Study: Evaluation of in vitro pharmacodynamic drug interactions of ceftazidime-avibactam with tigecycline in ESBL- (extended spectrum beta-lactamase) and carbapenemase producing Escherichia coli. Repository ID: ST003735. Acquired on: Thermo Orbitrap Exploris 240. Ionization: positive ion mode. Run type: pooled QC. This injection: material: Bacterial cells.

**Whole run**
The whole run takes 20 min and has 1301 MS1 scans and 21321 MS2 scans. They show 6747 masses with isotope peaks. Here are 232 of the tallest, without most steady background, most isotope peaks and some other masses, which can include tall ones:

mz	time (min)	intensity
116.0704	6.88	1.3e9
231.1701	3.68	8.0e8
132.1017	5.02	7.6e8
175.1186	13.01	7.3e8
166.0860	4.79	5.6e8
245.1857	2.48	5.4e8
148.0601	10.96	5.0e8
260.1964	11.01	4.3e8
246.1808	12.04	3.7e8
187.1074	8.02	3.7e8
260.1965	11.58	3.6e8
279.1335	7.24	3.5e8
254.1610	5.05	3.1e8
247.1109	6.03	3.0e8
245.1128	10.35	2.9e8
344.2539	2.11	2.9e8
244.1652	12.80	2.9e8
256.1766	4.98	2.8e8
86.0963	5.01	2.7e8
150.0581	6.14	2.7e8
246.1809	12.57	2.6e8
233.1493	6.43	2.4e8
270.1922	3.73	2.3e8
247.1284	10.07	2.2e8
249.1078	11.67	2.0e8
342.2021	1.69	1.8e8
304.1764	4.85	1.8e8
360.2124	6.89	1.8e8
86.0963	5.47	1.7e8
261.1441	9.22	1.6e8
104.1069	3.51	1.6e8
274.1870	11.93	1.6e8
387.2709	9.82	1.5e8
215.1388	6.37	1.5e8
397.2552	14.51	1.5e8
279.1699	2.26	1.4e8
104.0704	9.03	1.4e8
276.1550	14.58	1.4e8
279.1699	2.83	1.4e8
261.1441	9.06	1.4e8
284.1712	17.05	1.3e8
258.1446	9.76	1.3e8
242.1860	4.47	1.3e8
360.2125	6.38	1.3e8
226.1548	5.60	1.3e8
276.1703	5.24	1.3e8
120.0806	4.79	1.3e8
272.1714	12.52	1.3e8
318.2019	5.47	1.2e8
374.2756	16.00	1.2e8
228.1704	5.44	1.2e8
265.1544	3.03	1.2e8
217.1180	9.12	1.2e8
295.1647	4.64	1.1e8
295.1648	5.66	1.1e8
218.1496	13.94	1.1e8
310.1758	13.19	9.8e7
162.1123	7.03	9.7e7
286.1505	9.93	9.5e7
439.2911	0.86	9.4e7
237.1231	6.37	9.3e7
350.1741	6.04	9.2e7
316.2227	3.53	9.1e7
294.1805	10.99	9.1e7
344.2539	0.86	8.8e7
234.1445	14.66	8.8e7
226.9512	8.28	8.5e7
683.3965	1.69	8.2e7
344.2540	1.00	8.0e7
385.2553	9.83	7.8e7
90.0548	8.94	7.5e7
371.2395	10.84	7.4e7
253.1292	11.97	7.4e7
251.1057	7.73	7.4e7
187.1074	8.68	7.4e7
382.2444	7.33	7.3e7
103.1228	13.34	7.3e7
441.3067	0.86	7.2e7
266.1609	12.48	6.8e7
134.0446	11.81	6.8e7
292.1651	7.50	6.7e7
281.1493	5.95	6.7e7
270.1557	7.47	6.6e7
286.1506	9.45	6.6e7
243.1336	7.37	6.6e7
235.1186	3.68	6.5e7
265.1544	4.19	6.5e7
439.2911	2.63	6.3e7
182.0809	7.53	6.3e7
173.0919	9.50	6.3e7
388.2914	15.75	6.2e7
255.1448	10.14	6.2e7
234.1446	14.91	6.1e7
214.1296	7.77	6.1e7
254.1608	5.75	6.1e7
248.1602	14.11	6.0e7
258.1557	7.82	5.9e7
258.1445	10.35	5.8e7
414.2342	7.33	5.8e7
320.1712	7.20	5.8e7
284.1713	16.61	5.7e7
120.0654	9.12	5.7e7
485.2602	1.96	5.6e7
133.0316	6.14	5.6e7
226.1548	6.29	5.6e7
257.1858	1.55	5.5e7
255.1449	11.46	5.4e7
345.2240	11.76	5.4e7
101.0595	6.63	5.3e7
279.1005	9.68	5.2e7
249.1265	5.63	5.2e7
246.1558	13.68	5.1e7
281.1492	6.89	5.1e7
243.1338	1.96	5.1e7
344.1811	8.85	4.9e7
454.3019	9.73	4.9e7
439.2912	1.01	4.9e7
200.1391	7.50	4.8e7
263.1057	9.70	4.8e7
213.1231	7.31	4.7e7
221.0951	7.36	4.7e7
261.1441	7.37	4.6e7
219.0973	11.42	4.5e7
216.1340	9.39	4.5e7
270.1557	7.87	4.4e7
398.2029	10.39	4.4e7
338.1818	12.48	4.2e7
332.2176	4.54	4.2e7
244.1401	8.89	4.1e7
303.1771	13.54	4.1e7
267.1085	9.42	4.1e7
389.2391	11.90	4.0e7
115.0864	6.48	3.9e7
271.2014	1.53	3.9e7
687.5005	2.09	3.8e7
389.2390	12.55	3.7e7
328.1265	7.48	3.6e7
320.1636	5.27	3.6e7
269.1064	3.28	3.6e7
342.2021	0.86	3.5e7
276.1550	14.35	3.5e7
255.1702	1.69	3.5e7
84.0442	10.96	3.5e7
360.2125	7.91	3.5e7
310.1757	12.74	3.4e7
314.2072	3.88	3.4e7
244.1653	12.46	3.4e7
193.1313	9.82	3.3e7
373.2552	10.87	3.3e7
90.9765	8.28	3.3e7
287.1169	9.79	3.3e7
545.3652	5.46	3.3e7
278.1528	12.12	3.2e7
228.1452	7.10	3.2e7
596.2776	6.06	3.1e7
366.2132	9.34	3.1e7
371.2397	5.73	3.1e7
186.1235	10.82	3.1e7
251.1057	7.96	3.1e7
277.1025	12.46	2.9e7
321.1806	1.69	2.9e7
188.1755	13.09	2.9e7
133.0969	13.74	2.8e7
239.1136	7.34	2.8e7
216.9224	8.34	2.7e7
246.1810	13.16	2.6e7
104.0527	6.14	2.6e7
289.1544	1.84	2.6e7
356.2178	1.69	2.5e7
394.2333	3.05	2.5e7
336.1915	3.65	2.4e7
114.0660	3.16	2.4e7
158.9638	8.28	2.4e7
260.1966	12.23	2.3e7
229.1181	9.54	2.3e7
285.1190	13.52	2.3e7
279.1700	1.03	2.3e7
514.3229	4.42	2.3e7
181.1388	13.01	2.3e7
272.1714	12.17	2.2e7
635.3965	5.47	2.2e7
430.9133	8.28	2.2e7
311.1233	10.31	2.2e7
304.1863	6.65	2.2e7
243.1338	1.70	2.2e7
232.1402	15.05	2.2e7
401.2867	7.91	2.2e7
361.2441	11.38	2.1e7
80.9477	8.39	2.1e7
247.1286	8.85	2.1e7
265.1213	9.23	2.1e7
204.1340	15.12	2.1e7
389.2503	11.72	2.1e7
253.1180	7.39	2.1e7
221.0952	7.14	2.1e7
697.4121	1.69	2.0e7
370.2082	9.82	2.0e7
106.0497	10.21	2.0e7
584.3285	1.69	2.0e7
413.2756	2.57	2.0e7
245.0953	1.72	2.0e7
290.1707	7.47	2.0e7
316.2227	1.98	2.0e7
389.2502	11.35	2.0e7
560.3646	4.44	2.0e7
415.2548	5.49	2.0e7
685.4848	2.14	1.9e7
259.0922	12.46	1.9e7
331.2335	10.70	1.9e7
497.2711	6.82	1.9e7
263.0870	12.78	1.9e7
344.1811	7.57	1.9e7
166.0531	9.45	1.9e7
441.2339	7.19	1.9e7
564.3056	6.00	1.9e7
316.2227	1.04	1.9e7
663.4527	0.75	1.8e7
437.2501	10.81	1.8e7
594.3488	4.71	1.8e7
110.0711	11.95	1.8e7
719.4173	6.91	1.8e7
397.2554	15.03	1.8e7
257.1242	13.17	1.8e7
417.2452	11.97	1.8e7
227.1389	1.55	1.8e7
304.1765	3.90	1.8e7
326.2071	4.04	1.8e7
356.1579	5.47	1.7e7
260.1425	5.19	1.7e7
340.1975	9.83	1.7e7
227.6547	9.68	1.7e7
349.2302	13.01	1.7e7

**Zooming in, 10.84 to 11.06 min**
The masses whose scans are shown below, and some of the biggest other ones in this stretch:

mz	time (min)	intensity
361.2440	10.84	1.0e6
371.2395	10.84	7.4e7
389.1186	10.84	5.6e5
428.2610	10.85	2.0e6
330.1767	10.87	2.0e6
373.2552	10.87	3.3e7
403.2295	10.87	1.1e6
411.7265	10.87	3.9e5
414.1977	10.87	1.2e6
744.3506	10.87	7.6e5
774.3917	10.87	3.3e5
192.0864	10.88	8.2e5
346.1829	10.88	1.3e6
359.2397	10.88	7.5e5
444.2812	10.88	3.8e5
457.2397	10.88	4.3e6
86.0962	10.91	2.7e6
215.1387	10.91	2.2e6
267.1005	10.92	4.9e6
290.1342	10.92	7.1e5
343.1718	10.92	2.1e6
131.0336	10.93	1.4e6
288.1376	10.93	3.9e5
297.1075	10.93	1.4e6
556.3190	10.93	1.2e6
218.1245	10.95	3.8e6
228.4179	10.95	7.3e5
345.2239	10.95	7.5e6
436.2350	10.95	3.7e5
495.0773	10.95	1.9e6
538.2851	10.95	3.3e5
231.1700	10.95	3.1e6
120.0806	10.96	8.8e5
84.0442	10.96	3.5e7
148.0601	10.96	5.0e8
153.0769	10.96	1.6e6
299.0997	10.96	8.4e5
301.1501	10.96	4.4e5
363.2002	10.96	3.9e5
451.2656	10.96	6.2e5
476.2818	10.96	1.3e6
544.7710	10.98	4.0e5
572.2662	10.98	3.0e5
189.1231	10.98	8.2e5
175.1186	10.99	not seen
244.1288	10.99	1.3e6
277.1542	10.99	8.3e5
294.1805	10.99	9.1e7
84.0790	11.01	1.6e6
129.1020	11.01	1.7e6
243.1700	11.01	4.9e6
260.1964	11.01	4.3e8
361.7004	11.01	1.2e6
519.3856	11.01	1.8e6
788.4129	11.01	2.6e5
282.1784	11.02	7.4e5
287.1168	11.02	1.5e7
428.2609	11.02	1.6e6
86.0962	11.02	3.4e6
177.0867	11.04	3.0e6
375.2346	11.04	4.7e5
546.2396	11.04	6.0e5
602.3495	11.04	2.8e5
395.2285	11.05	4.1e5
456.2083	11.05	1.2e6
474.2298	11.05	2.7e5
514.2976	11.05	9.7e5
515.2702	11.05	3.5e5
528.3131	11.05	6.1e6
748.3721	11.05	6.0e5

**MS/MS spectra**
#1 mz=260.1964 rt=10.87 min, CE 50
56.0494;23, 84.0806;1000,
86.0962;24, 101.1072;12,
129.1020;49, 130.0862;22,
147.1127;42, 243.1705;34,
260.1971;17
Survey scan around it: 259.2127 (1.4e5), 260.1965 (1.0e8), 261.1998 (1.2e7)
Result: H-Lys-Leu-OH, C12H25N3O3, [M+H]+, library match (level 2). SMILES CC(C)CC(NC(=O)C(N)CCCCN)C(=O)O Isomers are not excluded.
Fragment ions: 260.1971: C12H26N3O3+ (precursor); 243.1705: C12H23N2O3+ (NH3 lost); 147.1127: C6H15N2O2+; 130.0862: C6H12NO2+; 129.1020: C6H13N2O+; 101.1072: C5H13N2+; 86.0962: C5H12N+; 84.0806: C5H10N+; 56.0494: C3H6N+

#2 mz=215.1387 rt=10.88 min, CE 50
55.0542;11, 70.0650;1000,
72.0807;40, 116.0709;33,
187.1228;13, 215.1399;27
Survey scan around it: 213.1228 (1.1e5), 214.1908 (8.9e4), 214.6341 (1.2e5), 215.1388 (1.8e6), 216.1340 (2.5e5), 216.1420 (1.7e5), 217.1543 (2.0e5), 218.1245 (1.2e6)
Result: Ion formula C10H19N2O3+; adduct and structure open. May be an in-source fragment.
Fragment ions: 215.1399: C10H19N2O3+ (precursor); 70.0650: C4H8N+

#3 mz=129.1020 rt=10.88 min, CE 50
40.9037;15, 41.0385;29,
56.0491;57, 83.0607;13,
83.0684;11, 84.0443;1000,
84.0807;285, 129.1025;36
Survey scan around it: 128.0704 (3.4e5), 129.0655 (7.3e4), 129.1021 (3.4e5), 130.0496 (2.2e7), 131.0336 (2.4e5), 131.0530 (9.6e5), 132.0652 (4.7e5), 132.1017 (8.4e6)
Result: Ion formula C6H13N2O+; adduct and structure open. May be an in-source fragment.
Fragment ions: 129.1025: C6H13N2O+ (precursor); 84.0807: C5H10N+ (CH3NO lost); 84.0443: C4H6NO+ (C2H7N lost); 56.0491: C3H6N+ (C3H7NO lost)

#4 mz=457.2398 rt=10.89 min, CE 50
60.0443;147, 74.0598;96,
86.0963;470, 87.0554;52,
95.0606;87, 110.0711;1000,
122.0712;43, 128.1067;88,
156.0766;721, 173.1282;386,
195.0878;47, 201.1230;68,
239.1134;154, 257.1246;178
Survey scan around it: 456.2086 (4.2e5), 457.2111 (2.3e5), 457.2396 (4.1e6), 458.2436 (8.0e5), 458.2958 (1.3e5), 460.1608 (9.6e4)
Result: Likely formula C19H32N6O7 ([M+H]+, ion C19H33N6O7+).
Fragment ions: 257.1246: C10H17N4O4+; 239.1134: C10H15N4O3+; 201.1230: C9H17N2O3+; 195.0878: C8H11N4O2+; 173.1282: C8H17N2O2+; 156.0766: C6H10N3O2+; 128.1067: C7H14NO+; 122.0712: C6H8N3+; 110.0711: C5H8N3+; 95.0606: C5H7N2+; 87.0554: C3H7N2O+; 86.0963: C5H12N+; 74.0598: C3H8NO+; 60.0443: C2H6NO+
Structure candidates for C19H32N6O7 [M+H]+, most likely first: 0.07 CC(C)CC(NC(=O)C(N)CO)C(=O)NC(C(=O)NC(Cc1cnc[nH]1)C(=O)O)C(C)O (in silico); 0.06 CCC(C)C(NC(=O)C(N)CO)C(=O)NC(C(=O)NC(Cc1cnc[nH]1)C(=O)O)C(C)O (in silico); 0.87 none of these

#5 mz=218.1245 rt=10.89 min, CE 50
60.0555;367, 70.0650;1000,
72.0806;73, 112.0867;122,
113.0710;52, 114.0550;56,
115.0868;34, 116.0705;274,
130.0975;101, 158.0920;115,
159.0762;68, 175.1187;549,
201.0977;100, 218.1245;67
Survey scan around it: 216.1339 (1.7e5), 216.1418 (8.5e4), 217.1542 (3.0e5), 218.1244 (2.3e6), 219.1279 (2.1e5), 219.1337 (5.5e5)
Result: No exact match. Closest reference: Valylarginine, CC(C)C(N)C(=O)NC(CCCN=C(N)N)C(=O)O ([M+H]+ 274.1874), shifted by -56.0626 (-C4H8). 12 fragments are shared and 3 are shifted. Ion C7H16N5O3+, neutral C7H15N5O3. The formula is firmer than the structure.
Fragment ions: 218.1245: C7H16N5O3+ (precursor); 201.0977: C7H13N4O3+ (NH3 lost); 175.1187: C6H15N4O2+ (HNCO lost); 159.0762: C6H11N2O3+ (CH5N3 lost); 158.0920: C6H12N3O2+ (CH4N2O lost); 130.0975: C5H12N3O+ (C2H4N2O2 lost); 116.0705: C5H10NO2+; 115.0868: C5H11N2O+; 113.0710: C5H9N2O+; 112.0867: C5H10N3+; 72.0806: C4H10N+; 70.0650: C4H8N+

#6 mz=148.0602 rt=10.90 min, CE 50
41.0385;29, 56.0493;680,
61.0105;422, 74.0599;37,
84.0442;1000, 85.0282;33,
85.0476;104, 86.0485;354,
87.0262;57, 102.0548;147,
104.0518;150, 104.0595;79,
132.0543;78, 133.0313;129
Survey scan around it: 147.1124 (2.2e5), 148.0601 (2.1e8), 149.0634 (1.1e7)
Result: Ion formula C5H10NO4+; adduct and structure open. May be an in-source fragment.
Fragment ions: 102.0548: C4H8NO2+ (CH2O2 lost); 84.0442: C4H6NO+ (CH2O2 + H2O lost); 56.0493: C3H6N+ (C2H4O4 lost)

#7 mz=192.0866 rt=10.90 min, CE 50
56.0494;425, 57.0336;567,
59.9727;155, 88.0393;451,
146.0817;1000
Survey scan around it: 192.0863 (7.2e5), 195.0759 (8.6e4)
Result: Likely formula C7H13NO5 ([M+H]+, ion C7H14NO5+).
Fragment ions: 146.0817: C6H12NO3+ (CH2O2 lost); 88.0393: C3H6NO2+; 57.0336: C3H5O+; 56.0494: C3H6N+
Structure candidates for C7H13NO5 [M+H]+, most likely first: 0.34 CC1(C(=O)O)NC(CO)(CO)CO1; 0.66 none of these

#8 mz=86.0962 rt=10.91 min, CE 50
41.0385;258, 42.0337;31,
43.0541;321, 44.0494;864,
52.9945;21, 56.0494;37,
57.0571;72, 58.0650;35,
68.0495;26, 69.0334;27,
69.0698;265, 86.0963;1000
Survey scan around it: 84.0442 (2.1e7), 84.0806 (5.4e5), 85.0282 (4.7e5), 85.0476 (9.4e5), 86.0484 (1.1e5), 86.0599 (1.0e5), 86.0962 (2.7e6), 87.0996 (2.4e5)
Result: Ion formula C5H12N+; adduct and structure open. May be an in-source fragment.
Fragment ions: 86.0963: C5H12N+ (precursor); 69.0698: C5H9+ (NH3 lost); 58.0650: C3H8N+ (C2H4 lost); 56.0494: C3H6N+ (C2H6 lost); 44.0494: C2H6N+ (C3H6 lost); 43.0541: C3H7+ (C2H5N lost); 41.0385: C3H5+ (C2H7N lost)

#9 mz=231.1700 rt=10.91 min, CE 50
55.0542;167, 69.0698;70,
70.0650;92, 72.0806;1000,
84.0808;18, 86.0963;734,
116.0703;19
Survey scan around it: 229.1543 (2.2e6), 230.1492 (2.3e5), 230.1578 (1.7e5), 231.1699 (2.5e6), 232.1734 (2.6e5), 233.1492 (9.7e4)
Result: C11H22N2O3, seen as [M+H]+. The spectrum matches ValylIsoleucine, CCC(C)C(NC(=O)C(N)C(C)C)C(=O)O (MSI level 2). Isomers are not excluded.
Fragment ions: 116.0703: C5H10NO2+; 86.0963: C5H12N+; 84.0808: C5H10N+; 72.0806: C4H10N+; 70.0650: C4H8N+; 55.0542: C4H7+

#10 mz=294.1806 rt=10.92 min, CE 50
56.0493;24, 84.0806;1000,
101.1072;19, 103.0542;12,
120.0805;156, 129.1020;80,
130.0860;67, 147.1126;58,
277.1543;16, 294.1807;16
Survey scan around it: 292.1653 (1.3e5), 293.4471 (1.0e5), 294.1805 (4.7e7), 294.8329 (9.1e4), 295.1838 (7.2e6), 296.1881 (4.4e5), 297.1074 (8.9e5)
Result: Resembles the [M+H]+ spectrum of a known compound (NCCCCC(NC(=O)Cc1ccccc1)C(=O)O, m/z 265.1547); the precursor differs by +CH3N. (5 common, 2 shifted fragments) Formula C15H23N3O3, [M+H]+. Treat the relationship as a lead only.
Fragment ions: 294.1807: C15H24N3O3+ (precursor); 277.1543: C15H21N2O3+ (NH3 lost); 147.1126: C6H15N2O2+; 130.0860: C6H12NO2+; 129.1020: C6H13N2O+; 120.0805: C8H10N+; 101.1072: C5H13N2+; 84.0806: C5H10N+; 56.0493: C3H6N+

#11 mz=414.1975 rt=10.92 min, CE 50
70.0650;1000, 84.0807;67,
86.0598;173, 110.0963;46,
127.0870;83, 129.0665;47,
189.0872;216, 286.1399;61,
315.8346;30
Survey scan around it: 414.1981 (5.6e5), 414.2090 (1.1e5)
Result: Likely formula C17H27N5O7 ([M+H]+, ion C17H28N5O7+).
Fragment ions: 286.1399: C12H20N3O5+; 189.0872: C7H13N2O4+; 129.0665: C5H9N2O2+; 127.0870: C6H11N2O+; 110.0963: C7H12N+; 86.0598: C4H8NO+; 84.0807: C5H10N+; 70.0650: C4H8N+

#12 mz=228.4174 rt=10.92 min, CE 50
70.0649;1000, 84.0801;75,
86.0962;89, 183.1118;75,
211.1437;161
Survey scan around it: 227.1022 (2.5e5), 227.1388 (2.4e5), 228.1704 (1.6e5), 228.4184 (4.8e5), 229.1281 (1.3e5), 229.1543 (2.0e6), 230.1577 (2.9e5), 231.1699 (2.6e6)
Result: Unknown.

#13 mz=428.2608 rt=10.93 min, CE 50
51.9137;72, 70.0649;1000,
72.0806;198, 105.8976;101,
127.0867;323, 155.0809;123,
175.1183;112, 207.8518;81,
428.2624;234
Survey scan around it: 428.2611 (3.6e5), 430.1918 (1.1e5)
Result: Likely formula C18H33N7O5 ([M+H]+, ion C18H34N7O5+).
Fragment ions: 428.2624: C18H34N7O5+ (precursor); 175.1183: C6H15N4O2+; 155.0809: C7H11N2O2+; 127.0867: C6H11N2O+; 72.0806: C4H10N+; 70.0649: C4H8N+
Structure candidates for C18H33N7O5 [M+H]+, most likely first: 0.11 CC(C)C(N)C(=O)NCC(=O)N1CCCC1C(=O)NC(CCCNC(=N)N)C(=O)O (in silico); 0.89 none of these

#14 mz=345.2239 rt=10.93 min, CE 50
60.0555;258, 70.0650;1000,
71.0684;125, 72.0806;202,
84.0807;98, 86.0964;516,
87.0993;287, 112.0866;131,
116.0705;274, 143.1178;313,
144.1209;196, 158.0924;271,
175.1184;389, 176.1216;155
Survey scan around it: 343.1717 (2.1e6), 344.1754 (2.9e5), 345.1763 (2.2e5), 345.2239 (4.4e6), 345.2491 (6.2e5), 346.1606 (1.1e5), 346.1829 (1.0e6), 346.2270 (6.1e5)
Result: [M+H]+ of C14H28N6O4; a weak lead is Gly-Ile-Arg, CCC(C)C(NC(=O)CN)C(=O)NC(CCCN=C(N)N)C(=O)O or something close to it. Class: Polypeptides.
Fragment ions: 175.1184: C6H15N4O2+; 158.0924: C6H12N3O2+; 143.1178: C7H15N2O+; 116.0705: C5H10NO2+; 112.0866: C5H10N3+; 86.0964: C5H12N+; 84.0807: C5H10N+; 72.0806: C4H10N+; 70.0650: C4H8N+
Structure candidates for C14H28N6O4 [M+H]+, most likely first: 0.19 Gly-Ile-Arg, CCC(C)C(NC(=O)CN)C(=O)NC(CCCN=C(N)N)C(=O)O; 0.05 glycylleucylarginine, CC(C)CC(NC(=O)CN)C(=O)NC(CCCN=C(N)N)C(=O)O; 0.76 none of these

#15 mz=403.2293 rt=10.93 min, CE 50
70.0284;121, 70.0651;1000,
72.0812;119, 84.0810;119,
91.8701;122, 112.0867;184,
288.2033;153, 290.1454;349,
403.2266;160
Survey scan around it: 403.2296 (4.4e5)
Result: [M+H]+ of C16H30N6O6; a weak lead is leucylaspartylarginine, CC(C)CC(N)C(=O)NC(CC(=O)O)C(=O)NC(CCCN=C(N)N)C(=O)O or something close to it. This scan alone may not settle the call.
Fragment ions: 403.2266: C16H31N6O6+ (precursor); 290.1454: C10H20N5O5+; 288.2033: C12H26N5O3+; 112.0867: C5H10N3+; 84.0810: C5H10N+; 72.0812: C4H10N+; 70.0651: C4H8N+; 70.0284: C3H4NO+

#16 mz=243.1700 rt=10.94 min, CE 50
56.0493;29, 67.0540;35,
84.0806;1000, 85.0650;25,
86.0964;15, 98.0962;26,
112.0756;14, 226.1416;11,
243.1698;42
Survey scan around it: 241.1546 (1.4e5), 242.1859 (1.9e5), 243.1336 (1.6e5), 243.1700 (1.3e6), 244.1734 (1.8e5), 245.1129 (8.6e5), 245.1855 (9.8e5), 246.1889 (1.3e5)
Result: Comes out with scan 1, and together they fit one molecule, C12H25N3O3, as [M+H]+ there and [M+H-NH3]+ here. That would make the ion C12H23N2O3+.
Fragment ions: 243.1698: C12H23N2O3+ (precursor); 84.0806: C5H10N+

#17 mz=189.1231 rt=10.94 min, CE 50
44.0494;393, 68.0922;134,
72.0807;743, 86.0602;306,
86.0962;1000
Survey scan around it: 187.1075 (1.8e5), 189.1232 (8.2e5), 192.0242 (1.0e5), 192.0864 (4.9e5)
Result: Ion formula C8H17N2O3+; adduct and structure open. Class: Carboxylic acids and derivatives. May be an in-source fragment.
Fragment ions: 86.0962: C5H12N+; 86.0602: C4H8NO+; 72.0807: C4H10N+; 44.0494: C2H6N+

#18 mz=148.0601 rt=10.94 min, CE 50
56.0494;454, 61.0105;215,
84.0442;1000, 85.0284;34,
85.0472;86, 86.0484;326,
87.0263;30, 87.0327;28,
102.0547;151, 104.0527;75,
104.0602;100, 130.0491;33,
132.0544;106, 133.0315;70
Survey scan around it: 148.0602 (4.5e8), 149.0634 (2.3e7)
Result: Ion formula C5H10NO4+; adduct and structure open. May be an in-source fragment.
Fragment ions: 102.0547: C4H8NO2+ (CH2O2 lost); 84.0442: C4H6NO+ (CH2O2 + H2O lost); 56.0494: C3H6N+ (C2H4O4 lost)

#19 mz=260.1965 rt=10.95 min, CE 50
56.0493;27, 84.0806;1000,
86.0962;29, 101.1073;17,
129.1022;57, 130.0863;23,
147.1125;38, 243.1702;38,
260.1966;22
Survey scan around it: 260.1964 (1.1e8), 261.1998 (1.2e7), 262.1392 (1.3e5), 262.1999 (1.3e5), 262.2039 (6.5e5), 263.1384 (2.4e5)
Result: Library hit: H-Lys-Leu-OH; C12H25N3O3; [M+H]+; CC(C)CC(NC(=O)C(N)CCCCN)C(=O)O. Isomers are not excluded.
Fragment ions: 260.1966: C12H26N3O3+ (precursor); 243.1702: C12H23N2O3+ (NH3 lost); 147.1125: C6H15N2O2+; 130.0863: C6H12NO2+; 129.1022: C6H13N2O+; 101.1073: C5H13N2+; 86.0962: C5H12N+; 84.0806: C5H10N+; 56.0493: C3H6N+

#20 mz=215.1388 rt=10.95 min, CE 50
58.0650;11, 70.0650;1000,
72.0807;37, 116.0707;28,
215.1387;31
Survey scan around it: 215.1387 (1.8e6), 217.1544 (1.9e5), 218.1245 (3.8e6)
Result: Ion formula C10H19N2O3+; adduct and structure open. May be an in-source fragment.
Fragment ions: 215.1387: C10H19N2O3+ (precursor); 70.0650: C4H8N+

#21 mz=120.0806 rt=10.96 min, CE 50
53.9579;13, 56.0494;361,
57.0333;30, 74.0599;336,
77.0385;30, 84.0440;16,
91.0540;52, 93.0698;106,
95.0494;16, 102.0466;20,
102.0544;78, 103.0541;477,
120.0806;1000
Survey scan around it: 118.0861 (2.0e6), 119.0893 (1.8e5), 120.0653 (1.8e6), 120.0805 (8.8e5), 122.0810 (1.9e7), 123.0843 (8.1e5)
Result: Ion formula C8H10N+; adduct and structure open. May be an in-source fragment.
Fragment ions: 120.0806: C8H10N+ (precursor); 103.0541: C8H7+ (NH3 lost); 93.0698: C7H9+ (HCN lost); 91.0540: C7H7+ (CH3N lost); 77.0385: C6H5+ (C2H5N lost); 56.0494: C3H6N+ (C5H4 lost)

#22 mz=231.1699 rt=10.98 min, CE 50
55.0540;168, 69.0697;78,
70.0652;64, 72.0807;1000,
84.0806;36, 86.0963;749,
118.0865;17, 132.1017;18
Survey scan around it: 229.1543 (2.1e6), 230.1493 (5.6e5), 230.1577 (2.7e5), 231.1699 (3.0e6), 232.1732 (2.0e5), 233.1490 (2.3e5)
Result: C11H22N2O3, seen as [M+H]+. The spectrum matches ValylIsoleucine, C(C)(C)C(N)C(=O)NC(C(=O)O)C(C)CC (MSI level 2). Isomers are not excluded.
Fragment ions: 132.1017: C6H14NO2+ (C5H9NO lost); 86.0963: C5H12N+; 84.0806: C5H10N+; 72.0807: C4H10N+; 70.0652: C4H8N+; 55.0540: C4H7+

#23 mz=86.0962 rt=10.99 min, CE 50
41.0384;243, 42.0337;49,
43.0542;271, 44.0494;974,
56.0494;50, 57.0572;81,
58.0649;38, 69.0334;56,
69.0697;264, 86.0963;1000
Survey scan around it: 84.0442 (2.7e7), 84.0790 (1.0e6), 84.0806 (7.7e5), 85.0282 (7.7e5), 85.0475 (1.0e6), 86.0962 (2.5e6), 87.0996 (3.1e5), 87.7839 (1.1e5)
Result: Ion formula C5H12N+; adduct and structure open. May be an in-source fragment.
Fragment ions: 86.0963: C5H12N+ (precursor); 69.0697: C5H9+ (NH3 lost); 56.0494: C3H6N+ (C2H6 lost); 44.0494: C2H6N+ (C3H6 lost); 43.0542: C3H7+ (C2H5N lost); 42.0337: C2H4N+ (C3H8 lost); 41.0384: C3H5+ (C2H7N lost)

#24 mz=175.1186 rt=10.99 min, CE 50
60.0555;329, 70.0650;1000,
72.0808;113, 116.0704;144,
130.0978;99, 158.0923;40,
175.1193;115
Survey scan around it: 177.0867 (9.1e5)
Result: Neutral formula C6H14N4O2 ([M+H]+); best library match Arginine, SMILES N(CCCC(N)C(=O)O)C(=N)N.
Fragment ions: 175.1193: C6H15N4O2+ (precursor); 158.0923: C6H12N3O2+ (NH3 lost); 130.0978: C5H12N3O+ (CH3NO lost); 116.0704: C5H10NO2+ (CH5N3 lost); 72.0808: C4H10N+; 70.0650: C4H8N+

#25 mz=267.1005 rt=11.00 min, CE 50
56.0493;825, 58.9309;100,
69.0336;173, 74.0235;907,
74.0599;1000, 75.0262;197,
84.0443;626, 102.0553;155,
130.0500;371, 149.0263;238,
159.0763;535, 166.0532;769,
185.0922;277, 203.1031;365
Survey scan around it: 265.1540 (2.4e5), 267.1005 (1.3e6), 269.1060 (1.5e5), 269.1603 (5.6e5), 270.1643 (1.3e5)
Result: Likely formula C9H18N2O5S ([M+H]+, ion C9H19N2O5S+).
Fragment ions: 203.1031: C8H15N2O4+ (CH4OS lost); 185.0922: C8H13N2O3+; 166.0532: C5H12NO3S+; 159.0763: C6H11N2O3+; 149.0263: C5H9O3S+; 130.0500: C5H8NO3+; 102.0553: C4H8NO2+; 84.0443: C4H6NO+; 74.0599: C3H8NO+; 74.0235: C2H4NO2+; 69.0336: C4H5O+; 56.0493: C3H6N+
Structure candidates for C9H18N2O5S [M+H]+, most likely first: 0.31 CC(O)C(N)C(=O)NC(CCS(C)=O)C(=O)O; 0.69 none of these

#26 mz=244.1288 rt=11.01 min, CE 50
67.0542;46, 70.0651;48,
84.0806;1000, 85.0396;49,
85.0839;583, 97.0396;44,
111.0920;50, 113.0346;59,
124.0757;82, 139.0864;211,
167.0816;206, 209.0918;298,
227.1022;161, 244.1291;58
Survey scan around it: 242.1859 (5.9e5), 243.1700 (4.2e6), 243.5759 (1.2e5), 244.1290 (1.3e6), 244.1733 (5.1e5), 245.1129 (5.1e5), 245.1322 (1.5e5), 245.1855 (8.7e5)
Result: Ion formula C10H18N3O4+; adduct and structure open. Class: Carboxylic acids and derivatives.
Fragment ions: 244.1291: C10H18N3O4+ (precursor); 227.1022: C10H15N2O4+ (NH3 lost); 209.0918: C10H13N2O3+ (H2O + NH3 lost); 167.0816: C8H11N2O2+ (C2H7NO2 lost); 139.0864: C7H11N2O+; 124.0757: C7H10NO+; 113.0346: C4H5N2O2+; 111.0920: C6H11N2+; 97.0396: C4H5N2O+; 85.0396: C3H5N2O+; 84.0806: C5H10N+; 70.0651: C4H8N+; 67.0542: C5H7+

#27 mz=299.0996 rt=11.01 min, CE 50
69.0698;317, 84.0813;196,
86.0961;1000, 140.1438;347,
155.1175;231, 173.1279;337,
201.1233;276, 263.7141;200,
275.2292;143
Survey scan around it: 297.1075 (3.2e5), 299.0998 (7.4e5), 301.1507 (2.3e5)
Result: Likely formula C9H19N2O7P ([M+H]+, ion C9H20N2O7P+). Class: Carboxylic acids and derivatives.
Fragment ions: 201.1233: C9H17N2O3+ (H3PO4 lost); 173.1279: C8H17N2O2+; 155.1175: C8H15N2O+; 140.1438: C9H18N+; 86.0961: C5H12N+; 84.0813: C5H10N+; 69.0698: C5H9+
Structure candidates for C9H19N2O7P [M+H]+, most likely first: 0.08 CCC(C)C(NC(=O)C(N)COP(=O)(O)O)C(=O)O (in silico); 0.04 CC(C)CC(NC(=O)C(N)COP(=O)(O)O)C(=O)O (in silico); 0.88 none of these

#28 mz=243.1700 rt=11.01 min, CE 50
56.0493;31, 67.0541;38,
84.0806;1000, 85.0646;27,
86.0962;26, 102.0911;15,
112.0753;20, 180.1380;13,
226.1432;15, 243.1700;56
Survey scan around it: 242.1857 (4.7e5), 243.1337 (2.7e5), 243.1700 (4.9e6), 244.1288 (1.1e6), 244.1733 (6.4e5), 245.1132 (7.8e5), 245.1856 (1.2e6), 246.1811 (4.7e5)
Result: Elutes with scan 1, and the two masses fit one molecule, C12H25N3O3, as [M+H]+ there and [M+H-NH3]+ here. So this ion is probably C12H23N2O3+.
Fragment ions: 243.1700: C12H23N2O3+ (precursor); 84.0806: C5H10N+

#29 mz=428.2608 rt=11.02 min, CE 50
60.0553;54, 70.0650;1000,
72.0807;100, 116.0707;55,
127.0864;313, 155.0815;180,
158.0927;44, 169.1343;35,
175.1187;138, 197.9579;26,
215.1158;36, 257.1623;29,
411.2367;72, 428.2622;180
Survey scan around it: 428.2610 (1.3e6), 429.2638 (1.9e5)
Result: Likely formula C18H33N7O5 ([M+H]+, ion C18H34N7O5+).
Fragment ions: 428.2622: C18H34N7O5+ (precursor); 175.1187: C6H15N4O2+; 158.0927: C6H12N3O2+; 155.0815: C7H11N2O2+; 127.0864: C6H11N2O+; 116.0707: C5H10NO2+; 72.0807: C4H10N+; 70.0650: C4H8N+

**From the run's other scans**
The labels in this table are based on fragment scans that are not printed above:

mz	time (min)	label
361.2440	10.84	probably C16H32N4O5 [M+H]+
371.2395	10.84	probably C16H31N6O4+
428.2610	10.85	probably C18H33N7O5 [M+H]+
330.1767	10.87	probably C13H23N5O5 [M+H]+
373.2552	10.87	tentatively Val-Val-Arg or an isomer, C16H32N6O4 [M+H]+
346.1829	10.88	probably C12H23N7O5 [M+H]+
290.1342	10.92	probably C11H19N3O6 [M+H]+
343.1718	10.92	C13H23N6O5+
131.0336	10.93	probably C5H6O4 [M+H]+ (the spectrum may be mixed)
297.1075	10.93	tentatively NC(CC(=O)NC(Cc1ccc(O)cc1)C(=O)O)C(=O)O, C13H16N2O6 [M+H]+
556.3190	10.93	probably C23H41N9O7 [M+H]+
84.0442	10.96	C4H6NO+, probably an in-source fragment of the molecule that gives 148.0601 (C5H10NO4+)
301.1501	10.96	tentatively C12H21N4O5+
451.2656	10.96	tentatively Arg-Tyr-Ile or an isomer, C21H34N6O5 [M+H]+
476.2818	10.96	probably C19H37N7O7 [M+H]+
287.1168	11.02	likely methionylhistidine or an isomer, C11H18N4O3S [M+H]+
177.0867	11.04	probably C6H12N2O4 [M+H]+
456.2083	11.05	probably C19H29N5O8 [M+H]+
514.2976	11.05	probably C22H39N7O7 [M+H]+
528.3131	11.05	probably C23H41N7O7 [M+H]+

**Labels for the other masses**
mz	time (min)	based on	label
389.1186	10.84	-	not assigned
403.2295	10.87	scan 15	tentatively leucylaspartylarginine or an isomer, C16H30N6O6 [M+H]+
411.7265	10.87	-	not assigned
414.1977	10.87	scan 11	probably C17H27N5O7 [M+H]+
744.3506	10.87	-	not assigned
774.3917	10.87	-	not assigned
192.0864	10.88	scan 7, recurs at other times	probably C7H13NO5 [M+H]+ (perhaps background, or a peak's tail)
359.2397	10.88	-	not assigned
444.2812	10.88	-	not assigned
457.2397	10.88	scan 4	probably C19H32N6O7 [M+H]+
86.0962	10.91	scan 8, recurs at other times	C5H12N+ (perhaps background, or a peak's tail)
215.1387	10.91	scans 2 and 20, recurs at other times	C10H19N2O3+ (perhaps background, or a peak's tail)
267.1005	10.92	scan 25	probably C9H18N2O5S [M+H]+
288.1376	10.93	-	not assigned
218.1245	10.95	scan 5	probably C7H15N5O3 [M+H]+
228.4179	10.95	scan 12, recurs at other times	not assigned (perhaps background, or a peak's tail)
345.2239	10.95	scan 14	tentatively Gly-Ile-Arg or an isomer, C14H28N6O4 [M+H]+
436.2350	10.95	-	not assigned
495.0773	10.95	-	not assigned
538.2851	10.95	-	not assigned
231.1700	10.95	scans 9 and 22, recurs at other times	putatively ValylIsoleucine or an isomer, C11H22N2O3 [M+H]+ (perhaps background, or a peak's tail)
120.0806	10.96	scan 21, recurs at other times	C8H10N+ (perhaps background, or a peak's tail)
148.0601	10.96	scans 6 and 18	C5H10NO4+
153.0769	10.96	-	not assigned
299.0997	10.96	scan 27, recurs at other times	probably C9H19N2O7P [M+H]+ (perhaps background, or a peak's tail)
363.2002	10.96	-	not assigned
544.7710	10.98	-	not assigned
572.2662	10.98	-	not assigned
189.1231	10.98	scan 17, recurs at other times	C8H17N2O3+ (perhaps background, or a peak's tail)
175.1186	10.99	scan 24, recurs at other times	putatively Arginine, C6H14N4O2 [M+H]+ (not in the survey scan, so doubtful) (perhaps background, or a peak's tail)
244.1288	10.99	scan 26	C10H18N3O4+
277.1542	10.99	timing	probably [M+H-NH3]+ of the molecule that gives 294.1805 (C15H23N3O3)
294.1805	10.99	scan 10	probably C15H23N3O3 [M+H]+
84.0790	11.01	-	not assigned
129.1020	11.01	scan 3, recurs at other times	C6H13N2O+ (perhaps background, or a peak's tail)
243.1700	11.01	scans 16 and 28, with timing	probably [M+H-NH3]+ of the molecule that gives 260.1964 (putatively H-Lys-Leu-OH or an isomer)
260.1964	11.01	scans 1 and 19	putatively H-Lys-Leu-OH or an isomer, C12H25N3O3 [M+H]+
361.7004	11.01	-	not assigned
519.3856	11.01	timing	probably [2M+H]+ of the molecule that gives 260.1964 (putatively H-Lys-Leu-OH or an isomer)
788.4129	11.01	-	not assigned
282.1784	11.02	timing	probably [M+Na]+ of the molecule that gives 260.1964 (putatively H-Lys-Leu-OH or an isomer)
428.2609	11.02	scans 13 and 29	probably C18H33N7O5 [M+H]+
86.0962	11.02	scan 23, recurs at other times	C5H12N+ (perhaps background, or a peak's tail)
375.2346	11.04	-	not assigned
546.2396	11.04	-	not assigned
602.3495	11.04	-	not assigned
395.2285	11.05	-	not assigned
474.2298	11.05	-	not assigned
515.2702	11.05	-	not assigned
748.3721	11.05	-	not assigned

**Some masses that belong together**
- At 10.99 min, 2 masses probably come from one molecule, C15H23N3O3: 294.1805 [M+H]+ and 277.1542 [M+H-NH3]+.
- At 11.01 min, 4 masses probably come from one molecule, putatively H-Lys-Leu-OH or an isomer (C12H25N3O3): 260.1964 [M+H]+, 282.1784 [M+Na]+, 519.3856 [2M+H]+ and 243.1700 [M+H-NH3]+.